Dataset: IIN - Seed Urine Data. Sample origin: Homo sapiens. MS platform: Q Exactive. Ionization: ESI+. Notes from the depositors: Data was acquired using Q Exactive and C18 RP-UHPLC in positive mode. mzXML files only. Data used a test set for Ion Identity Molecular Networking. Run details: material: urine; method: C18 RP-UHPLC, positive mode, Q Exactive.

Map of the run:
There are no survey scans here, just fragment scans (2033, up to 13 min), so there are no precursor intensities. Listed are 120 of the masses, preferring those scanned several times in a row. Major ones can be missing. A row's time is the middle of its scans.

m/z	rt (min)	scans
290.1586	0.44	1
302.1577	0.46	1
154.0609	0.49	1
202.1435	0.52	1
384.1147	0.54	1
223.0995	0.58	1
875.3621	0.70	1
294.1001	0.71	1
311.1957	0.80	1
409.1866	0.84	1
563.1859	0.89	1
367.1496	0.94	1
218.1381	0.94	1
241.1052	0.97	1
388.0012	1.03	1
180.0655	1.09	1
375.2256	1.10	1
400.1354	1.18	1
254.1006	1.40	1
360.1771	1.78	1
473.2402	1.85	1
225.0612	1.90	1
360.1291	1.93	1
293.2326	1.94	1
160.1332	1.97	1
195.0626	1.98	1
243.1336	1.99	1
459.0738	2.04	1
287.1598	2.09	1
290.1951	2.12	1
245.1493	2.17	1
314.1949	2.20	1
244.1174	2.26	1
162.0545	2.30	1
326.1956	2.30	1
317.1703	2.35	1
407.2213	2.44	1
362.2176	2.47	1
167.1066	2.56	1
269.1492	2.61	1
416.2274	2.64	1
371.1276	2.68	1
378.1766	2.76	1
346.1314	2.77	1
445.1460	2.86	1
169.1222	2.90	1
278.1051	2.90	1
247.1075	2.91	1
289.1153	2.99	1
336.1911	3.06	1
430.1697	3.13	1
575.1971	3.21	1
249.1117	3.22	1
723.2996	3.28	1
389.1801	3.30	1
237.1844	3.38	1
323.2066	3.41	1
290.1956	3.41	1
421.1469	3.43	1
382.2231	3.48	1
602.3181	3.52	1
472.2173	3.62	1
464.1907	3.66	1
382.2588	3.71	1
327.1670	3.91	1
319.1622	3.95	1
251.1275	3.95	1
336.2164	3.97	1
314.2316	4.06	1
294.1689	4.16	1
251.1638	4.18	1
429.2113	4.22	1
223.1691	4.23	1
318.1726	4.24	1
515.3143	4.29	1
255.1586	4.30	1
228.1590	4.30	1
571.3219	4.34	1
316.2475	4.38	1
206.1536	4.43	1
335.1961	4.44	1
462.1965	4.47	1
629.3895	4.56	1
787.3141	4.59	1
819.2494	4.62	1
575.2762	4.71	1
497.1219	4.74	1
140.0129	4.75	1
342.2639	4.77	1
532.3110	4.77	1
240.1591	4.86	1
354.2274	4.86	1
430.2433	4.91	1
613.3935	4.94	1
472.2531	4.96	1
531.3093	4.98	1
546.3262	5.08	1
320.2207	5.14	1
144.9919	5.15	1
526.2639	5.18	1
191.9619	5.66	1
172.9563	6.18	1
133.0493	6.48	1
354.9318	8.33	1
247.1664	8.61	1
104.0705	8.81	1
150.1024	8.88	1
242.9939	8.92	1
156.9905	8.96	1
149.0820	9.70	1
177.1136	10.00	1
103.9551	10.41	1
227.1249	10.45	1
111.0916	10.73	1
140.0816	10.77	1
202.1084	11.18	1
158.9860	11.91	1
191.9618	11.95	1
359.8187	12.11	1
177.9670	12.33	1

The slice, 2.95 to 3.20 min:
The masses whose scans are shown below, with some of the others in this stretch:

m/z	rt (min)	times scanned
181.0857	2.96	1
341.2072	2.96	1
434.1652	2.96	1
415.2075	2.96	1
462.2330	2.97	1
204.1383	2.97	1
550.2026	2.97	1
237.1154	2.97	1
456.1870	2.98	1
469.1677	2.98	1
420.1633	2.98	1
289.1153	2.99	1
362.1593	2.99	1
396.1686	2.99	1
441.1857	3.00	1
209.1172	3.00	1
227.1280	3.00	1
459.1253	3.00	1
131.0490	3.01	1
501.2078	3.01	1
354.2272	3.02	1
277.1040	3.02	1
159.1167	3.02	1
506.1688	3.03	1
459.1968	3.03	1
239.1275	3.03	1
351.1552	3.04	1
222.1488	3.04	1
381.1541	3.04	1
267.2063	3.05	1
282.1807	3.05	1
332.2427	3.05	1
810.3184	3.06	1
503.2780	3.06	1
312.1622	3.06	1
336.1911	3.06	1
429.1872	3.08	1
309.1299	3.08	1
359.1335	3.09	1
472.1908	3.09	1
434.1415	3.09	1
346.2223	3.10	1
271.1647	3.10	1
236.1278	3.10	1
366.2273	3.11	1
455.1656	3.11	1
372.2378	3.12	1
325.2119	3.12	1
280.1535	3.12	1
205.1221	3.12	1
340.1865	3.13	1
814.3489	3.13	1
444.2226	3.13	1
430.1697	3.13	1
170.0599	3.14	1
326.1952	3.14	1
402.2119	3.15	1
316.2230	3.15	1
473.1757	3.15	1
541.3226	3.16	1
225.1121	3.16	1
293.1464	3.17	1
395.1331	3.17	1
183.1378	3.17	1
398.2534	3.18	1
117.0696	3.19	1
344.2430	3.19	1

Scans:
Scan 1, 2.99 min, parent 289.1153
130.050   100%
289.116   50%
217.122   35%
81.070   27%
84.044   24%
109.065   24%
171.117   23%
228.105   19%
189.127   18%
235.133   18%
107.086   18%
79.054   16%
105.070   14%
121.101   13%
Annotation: C13H18N2NaO4+; most likely C13H18N2O4 as [M+Na]+. No structure assigned. A better scan would help confirm this. (p = 0.71)

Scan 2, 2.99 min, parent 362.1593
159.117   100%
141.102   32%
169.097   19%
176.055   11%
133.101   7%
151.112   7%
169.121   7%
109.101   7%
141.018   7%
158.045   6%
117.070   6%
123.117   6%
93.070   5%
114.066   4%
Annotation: Peaks explained: 176.055 C6H10NO5+, 159.117 C12H15+, 133.101 C10H13+. Best ion formula, uncertain: C19H24NO6+. (p = 0.59)

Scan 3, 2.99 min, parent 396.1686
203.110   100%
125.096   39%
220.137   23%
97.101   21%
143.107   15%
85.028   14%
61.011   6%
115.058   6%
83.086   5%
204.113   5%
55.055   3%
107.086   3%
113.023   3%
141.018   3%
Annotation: Peaks explained: 220.137 C10H22NO2S+, 203.110 C10H19O2S+, 125.096 C8H13O+, 97.101 C7H13+. Best ion formula, uncertain: C16H30NO8S+. (p = 0.78)

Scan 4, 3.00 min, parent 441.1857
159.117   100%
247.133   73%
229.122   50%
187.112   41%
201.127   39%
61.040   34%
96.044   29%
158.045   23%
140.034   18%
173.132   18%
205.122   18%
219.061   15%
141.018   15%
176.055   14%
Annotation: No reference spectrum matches. Tentative formulas, best first: C20H29N2O9+, score 0.64. If right, neutral C20H28N2O9, [M+H]+. Under C20H29N2O9+: assigned product ions: 247.133 C15H19O3+, 159.117 C12H15+.

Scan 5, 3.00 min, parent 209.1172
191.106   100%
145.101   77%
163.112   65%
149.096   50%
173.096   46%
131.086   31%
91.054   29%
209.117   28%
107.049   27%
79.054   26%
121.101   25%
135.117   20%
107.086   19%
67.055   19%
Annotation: Assigned ions: 191.106 C12H15O2+, 163.112 C11H15O+, 149.096 C10H13O+, 145.101 C11H13+. Ion formula C12H17O3+; adduct and structure open. (p = 1.00)

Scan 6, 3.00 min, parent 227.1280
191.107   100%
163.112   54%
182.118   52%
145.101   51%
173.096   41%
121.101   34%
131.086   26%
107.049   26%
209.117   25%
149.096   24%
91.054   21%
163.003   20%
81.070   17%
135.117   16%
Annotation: Fragments: 191.107 C12H15O2+, 163.112 C11H15O+. Ion formula C12H19O4+; adduct and structure open. May be an in-source fragment. (p = 1.00)

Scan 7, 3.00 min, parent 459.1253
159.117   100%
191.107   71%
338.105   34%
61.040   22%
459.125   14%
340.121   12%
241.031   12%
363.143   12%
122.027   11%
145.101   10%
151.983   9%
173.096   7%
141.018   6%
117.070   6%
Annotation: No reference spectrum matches. Tentative formulas, best first: C19H27N2O7S2+, score 0.58. If right, neutral C19H26N2O7S2, [M+H]+. Under C19H27N2O7S2+: assigned product ions: 363.143 C19H23O7+, 340.121 C16H22NO5S+, 338.105 C16H20NO5S+, 191.107 C12H15O2+, 159.117 C12H15+, 122.027 C3H8NO2S+.

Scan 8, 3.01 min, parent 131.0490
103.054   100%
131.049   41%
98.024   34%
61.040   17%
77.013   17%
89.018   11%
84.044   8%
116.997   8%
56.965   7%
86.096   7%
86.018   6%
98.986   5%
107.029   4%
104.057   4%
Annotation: Ion formula C9H7O+; adduct and structure open. (p = 0.94).
Ranked candidates: Indenone, O=C1C=Cc2ccccc21 as [M+H]+ (0.05); Cinnamic acid, O=C(O)C=Cc1ccccc1 as [M+H-H2O]+ (0.05); other (0.90)

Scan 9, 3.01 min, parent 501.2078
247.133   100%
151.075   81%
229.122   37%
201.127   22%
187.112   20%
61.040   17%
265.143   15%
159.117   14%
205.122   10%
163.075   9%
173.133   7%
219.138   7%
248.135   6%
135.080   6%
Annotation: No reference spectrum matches. Tentative formulas, best first: C22H33N2O11+, score 0.38. By mass alone: 173.133 C13H17+, 159.117 C12H15+, 135.080 C9H11O+.

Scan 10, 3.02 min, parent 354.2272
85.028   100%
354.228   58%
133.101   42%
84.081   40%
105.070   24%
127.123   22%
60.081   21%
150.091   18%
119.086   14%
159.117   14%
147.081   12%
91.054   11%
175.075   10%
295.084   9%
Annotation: Fragments: 133.101 C10H13+, 105.070 C8H9+, 85.028 C4H5O2+, 84.081 C5H10N+. CAR 12:3;O, C19H31NO5, [M+H]+; acylcarnitine by its class-specific fragments.

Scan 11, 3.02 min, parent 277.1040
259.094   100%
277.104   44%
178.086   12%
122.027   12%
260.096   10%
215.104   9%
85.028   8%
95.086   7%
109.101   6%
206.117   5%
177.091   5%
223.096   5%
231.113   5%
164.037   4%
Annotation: Assigned product ions: 259.094 C13H16NaO4+, 215.104 C12H16NaO2+, 177.091 C11H13O2+, 109.101 C8H13+, 95.086 C7H11+, 85.028 C4H5O2+. C13H18NaO5+; most likely C13H18O5 as [M+Na]+. No structure assigned. (p = 0.98)

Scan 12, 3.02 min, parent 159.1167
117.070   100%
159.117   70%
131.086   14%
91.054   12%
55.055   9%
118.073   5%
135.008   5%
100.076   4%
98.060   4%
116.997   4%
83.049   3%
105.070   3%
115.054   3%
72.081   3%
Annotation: Ion formula C12H15+; adduct and structure open. May be an in-source fragment. (p = 0.96)

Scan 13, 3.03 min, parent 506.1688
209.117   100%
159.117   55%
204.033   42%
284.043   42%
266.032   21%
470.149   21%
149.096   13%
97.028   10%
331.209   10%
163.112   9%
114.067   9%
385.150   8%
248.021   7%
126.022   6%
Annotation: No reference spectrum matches. Tentative formulas, best first: C23H29N3O8P+, score 0.27. Neutral losses: 2 H2O to 470.149. By mass alone: 163.112 C11H15O+, 159.117 C12H15+, 149.096 C10H13O+, 97.028 C5H5O2+.

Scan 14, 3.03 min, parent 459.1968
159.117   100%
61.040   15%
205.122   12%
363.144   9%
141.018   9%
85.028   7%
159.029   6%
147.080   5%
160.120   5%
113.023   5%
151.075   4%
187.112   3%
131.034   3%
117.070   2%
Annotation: Best ion formula, uncertain: C20H31N2O10+. A better scan would help confirm this. (p = 0.69)

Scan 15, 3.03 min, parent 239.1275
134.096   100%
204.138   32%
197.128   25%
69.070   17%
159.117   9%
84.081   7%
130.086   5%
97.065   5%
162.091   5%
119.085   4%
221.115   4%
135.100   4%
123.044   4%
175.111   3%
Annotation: Ion formula C13H19O4+; adduct and structure open. A better scan would help confirm this. Much of the strong signal is not assigned to this ion.

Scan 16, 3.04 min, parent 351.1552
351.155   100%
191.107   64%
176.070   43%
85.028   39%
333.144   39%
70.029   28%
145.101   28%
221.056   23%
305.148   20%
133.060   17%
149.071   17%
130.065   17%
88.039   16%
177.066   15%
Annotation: Best ion formula, uncertain: C17H23N2O6+. (p = 0.85)

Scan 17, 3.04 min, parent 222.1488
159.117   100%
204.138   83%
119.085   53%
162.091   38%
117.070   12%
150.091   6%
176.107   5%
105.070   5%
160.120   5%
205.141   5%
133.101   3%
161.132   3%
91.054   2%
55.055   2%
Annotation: Assigned product ions: 204.138 C13H18NO+, 162.091 C10H12NO+, 159.117 C12H15+, 150.091 C9H12NO+, 119.085 C9H11+, 117.070 C9H9+. Ion formula C13H20NO2+; adduct and structure open. (p = 0.99)

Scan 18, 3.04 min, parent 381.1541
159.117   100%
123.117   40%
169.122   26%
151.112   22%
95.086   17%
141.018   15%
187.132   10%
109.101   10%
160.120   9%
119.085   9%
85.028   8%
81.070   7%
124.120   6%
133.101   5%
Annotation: Fragments: 169.122 C10H17O2+, 159.117 C12H15+, 151.112 C10H15O+, 141.018 C6H5O4+, 123.117 C9H15+, 95.086 C7H11+. C19H25O8+; most likely C19H24O8 as [M+H]+. No structure assigned. (p = 0.76)

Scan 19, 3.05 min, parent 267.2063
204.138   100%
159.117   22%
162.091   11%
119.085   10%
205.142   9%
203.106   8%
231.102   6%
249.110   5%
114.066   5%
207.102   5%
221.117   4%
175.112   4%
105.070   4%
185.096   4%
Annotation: Best ion formula, uncertain: C15H27N2O2+. This ion alone may not settle the call. (p = 0.62)

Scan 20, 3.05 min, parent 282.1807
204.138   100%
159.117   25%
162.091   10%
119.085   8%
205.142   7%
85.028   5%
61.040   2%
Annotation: Fragment formulas: 204.138 C13H18NO+, 159.117 C12H15+. Best ion formula, uncertain: C14H24N3O3+. (p = 0.51)

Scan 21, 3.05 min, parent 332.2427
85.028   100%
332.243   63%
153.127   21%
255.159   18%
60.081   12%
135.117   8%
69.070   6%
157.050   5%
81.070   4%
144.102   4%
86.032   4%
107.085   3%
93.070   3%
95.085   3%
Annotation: Fragment formulas: 255.159 C14H23O4+, 153.127 C10H17O+, 85.028 C4H5O2+. Level 3: CAR 10:0;O | C17H33NO5 | [M+H]+. Only the carbons, unsaturation and extra oxygens of the chain are known.

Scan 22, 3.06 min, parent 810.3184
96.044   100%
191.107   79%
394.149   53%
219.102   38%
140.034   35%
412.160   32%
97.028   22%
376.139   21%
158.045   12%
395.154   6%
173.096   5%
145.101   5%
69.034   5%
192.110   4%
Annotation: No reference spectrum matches. No formula scored well. By mass alone: 140.034 C6H6NO3+, 97.028 C5H5O2+, 96.044 C5H6NO+.

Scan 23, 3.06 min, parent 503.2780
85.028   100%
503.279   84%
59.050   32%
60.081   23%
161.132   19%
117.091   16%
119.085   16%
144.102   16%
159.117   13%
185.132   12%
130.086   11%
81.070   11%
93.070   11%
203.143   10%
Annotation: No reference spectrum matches. Tentative formulas, best first: C24H43N2O7S+, score 0.22. By mass alone: 161.132 C12H17+, 117.091 C6H13O2+, 85.028 C4H5O2+, 60.081 C3H10N+, 59.050 C3H7O+. Possible markers: 85.028 (the acylcarnitine marker).

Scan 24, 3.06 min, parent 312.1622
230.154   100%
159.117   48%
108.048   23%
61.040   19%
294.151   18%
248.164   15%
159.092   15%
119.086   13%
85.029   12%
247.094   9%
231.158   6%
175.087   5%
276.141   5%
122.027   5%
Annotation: Fragments: 294.151 C16H24NO2S+, 230.154 C15H20NO+, 159.117 C12H15+, 108.048 C3H10NOS+. C16H26NO3S+; most likely C16H25NO3S as [M+H]+. No structure assigned. (p = 0.97)

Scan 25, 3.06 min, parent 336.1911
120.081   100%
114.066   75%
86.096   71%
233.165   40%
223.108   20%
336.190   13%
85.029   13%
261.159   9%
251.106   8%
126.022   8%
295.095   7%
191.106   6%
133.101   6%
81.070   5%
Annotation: Fragments: 233.165 C14H21N2O+, 223.108 C11H15N2O3+, 120.081 C8H10N+, 114.066 C4H8N3O+, 86.096 C5H12N+, 85.029 C4H5O2+. Tentatively Leu-Phe-Gly, CC(C)CC(N)C(=O)NC(Cc1ccccc1)C(=O)NCC(=O)O or a related isomer (C17H25N3O4, [M+H]+). (p = 0.51).
Ranked candidates for C17H25N3O4 [M+H]+: Leu-Phe-Gly, CC(C)CC(N)C(=O)NC(Cc1ccccc1)C(=O)NCC(=O)O (0.20); other (0.80)

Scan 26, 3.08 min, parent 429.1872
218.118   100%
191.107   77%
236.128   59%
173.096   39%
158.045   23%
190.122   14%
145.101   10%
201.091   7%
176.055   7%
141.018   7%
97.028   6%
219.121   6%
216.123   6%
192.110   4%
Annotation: Assigned product ions: 236.128 C13H18NO3+, 218.118 C13H16NO2+, 191.107 C12H15O2+. C19H29N2O9+; most likely C19H25NO9 as [M+NH4]+. No structure assigned. (p = 0.99).
Ranked candidates for C19H25NO9 [M+NH4]+: CC(Cc1ccc(C(C)C(=O)NC2OC(C(=O)O)C(O)C(O)C2O)cc1)C(=O)O (in silico) (0.12); other (0.88)

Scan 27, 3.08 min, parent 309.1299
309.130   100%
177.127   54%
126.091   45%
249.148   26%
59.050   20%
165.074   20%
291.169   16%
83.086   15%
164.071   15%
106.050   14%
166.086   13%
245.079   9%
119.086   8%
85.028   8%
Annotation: Best ion formula, uncertain: C14H22NaO6+. This ion alone may not settle the call.

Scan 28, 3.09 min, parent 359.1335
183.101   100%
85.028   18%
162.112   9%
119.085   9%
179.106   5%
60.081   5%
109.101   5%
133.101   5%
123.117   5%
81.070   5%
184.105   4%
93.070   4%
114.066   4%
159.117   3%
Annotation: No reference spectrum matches. No formula scored well. Neutral losses: C6H8O6 to 183.101. By mass alone: 162.112 C7H16NO3+, 119.085 C9H11+, 85.028 C4H5O2+, 60.081 C3H10N+. Possible markers: 85.028 (the acylcarnitine marker).

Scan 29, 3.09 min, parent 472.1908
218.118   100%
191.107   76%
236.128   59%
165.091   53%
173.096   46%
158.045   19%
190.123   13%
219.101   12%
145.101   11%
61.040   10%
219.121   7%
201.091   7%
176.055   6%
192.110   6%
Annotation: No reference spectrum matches. Tentative formulas, best first: C20H30N3O10+, score 0.08. By mass alone: 158.045 C6H8NO4+, 145.101 C11H13+.

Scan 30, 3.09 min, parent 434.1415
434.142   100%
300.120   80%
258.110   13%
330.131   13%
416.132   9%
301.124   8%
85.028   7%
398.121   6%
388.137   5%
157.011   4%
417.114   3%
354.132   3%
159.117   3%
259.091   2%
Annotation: Appears at about the same time as scan 26, and the two masses fit one molecule, C19H25NO9, as [M+NH4]+ there and [M+Na]+ here. The ion is then C19H25NNaO9+.

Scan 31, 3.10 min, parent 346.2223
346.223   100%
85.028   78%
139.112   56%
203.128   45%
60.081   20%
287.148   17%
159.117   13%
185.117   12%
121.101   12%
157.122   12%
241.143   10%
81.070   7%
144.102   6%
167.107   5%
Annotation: Peaks explained: 287.148 C14H23O6+, 203.128 C10H19O4+, 159.117 C12H15+, 139.112 C9H15O+, 85.028 C4H5O2+, 60.081 C3H10N+. acylcarnitine; CAR 10:1;O2; C17H31NO6; [M+H]+. Only the carbons, unsaturation and extra oxygens of the chain are known.

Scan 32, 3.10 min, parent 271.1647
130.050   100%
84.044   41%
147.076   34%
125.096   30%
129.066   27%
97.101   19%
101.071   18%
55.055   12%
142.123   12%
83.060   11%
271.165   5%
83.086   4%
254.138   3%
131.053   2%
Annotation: Peaks explained: 147.076 C5H11N2O3+, 130.050 C5H8NO3+, 129.066 C5H9N2O2+, 125.096 C8H13O+, 97.101 C7H13+, 84.044 C4H6NO+. Ion formula C13H23N2O4+; adduct and structure open. (p = 1.00) Class: Carboxylic acids and derivatives.

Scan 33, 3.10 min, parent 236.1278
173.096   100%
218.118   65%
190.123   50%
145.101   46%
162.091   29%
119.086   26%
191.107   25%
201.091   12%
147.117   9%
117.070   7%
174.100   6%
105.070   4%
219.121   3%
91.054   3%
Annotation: Fragment formulas: 218.118 C13H16NO2+, 190.123 C12H16NO+, 173.096 C12H13O+. Ion formula C13H18NO3+; adduct and structure open. (p = 1.00)

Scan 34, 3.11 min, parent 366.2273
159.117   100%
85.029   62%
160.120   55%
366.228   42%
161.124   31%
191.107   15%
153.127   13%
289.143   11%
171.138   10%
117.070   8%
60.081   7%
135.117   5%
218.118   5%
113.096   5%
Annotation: Peaks explained: 289.143 C17H21O4+, 191.107 C12H15O2+, 171.138 C10H19O2+, 159.117 C12H15+, 153.127 C10H17O+, 85.029 C4H5O2+. Best ion formula, uncertain: C20H32NO5+. (p = 0.78)

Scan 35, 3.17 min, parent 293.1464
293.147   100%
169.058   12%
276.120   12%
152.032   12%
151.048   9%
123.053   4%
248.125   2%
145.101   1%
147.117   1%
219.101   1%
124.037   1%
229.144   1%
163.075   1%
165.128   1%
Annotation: Assigned product ions: 276.120 C13H19NNaO4+, 169.058 C5H10N2NaO3+, 152.032 C5H7NNaO3+. A weak lead: FA 8:1 amide of glutamine, C13H22N2O4, [M+Na]+. (p = 0.57)

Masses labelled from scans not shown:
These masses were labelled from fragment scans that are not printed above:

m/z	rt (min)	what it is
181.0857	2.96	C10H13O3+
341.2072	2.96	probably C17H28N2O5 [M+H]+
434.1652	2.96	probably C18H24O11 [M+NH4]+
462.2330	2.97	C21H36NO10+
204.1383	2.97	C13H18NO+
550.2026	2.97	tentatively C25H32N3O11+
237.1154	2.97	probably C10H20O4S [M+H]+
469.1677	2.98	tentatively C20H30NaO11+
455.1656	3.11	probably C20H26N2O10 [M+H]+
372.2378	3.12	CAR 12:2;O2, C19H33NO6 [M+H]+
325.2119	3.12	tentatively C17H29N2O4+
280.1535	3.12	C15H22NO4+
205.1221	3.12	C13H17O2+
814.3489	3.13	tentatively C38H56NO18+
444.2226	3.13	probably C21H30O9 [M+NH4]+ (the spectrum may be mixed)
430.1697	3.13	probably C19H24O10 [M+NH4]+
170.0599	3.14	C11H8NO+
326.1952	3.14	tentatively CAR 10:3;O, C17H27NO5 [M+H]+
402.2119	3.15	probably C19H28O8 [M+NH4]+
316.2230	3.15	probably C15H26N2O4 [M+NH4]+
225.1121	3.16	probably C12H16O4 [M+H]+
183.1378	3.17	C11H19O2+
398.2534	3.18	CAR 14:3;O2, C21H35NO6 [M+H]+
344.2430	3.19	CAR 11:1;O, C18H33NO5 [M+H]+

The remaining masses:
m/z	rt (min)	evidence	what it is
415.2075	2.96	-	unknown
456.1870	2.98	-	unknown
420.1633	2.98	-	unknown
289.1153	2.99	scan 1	probably C13H18N2O4 [M+Na]+
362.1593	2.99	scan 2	tentatively C19H24NO6+
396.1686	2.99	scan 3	tentatively C16H30NO8S+
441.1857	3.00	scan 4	unknown
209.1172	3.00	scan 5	C12H17O3+
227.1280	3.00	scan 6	C12H19O4+
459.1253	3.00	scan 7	unknown
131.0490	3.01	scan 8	C9H7O+
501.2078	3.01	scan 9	unknown
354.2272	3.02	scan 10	CAR 12:3;O, C19H31NO5 [M+H]+
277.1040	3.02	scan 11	probably C13H18O5 [M+Na]+
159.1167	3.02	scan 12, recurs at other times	probably C12H15+ (perhaps background, or a peak's tail)
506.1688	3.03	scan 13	unknown
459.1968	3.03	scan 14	tentatively C20H31N2O10+
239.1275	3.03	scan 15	probably C13H19O4+ (the spectrum may be mixed)
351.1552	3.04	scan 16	tentatively C17H23N2O6+
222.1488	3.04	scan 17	C13H20NO2+
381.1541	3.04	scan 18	probably C19H24O8 [M+H]+
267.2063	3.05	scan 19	tentatively C15H27N2O2+
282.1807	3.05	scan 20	tentatively C14H24N3O3+
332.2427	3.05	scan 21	CAR 10:0;O, C17H33NO5 [M+H]+
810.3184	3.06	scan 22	unknown
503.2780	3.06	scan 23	unknown
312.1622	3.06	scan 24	probably C16H25NO3S [M+H]+
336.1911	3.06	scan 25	tentatively Leu-Phe-Gly or an isomer, C17H25N3O4 [M+H]+
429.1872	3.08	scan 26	probably C19H25NO9 [M+NH4]+
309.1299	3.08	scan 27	tentatively C14H22NaO6+
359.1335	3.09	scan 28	unknown
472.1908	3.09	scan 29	unknown
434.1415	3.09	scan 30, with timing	probably [M+Na]+ of the molecule that gives 429.1872 (C19H25NO9)
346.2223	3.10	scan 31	CAR 10:1;O2, C17H31NO6 [M+H]+
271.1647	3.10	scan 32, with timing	probably [M+H]+ of the molecule that gives 293.1464 (tentatively FA 8:1 amide of glutamine)
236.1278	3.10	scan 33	C13H18NO3+
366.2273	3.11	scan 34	tentatively C20H32NO5+
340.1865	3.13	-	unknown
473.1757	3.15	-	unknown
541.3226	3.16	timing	probably [2M+H]+ of the molecule that gives 293.1464 (tentatively FA 8:1 amide of glutamine)
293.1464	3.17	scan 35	tentatively FA 8:1 amide of glutamine, C13H22N2O4 [M+Na]+
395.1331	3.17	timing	probably [M+H-H2O]+ of the molecule that gives 430.1697 (C19H24O10)
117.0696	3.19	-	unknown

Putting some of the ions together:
- At 3.08 min, 2 masses probably come from one molecule, C19H25NO9: 429.1872 [M+NH4]+ and 434.1415 [M+Na]+.
- At 3.13 min, 2 masses probably come from one molecule, C19H24O10: 430.1697 [M+NH4]+ and 395.1331 [M+H-H2O]+.
- At 3.17 min, 3 masses probably come from one molecule, tentatively FA 8:1 amide of glutamine (C13H22N2O4): 293.1464 [M+Na]+, 271.1647 [M+H]+ and 541.3226 [2M+H]+.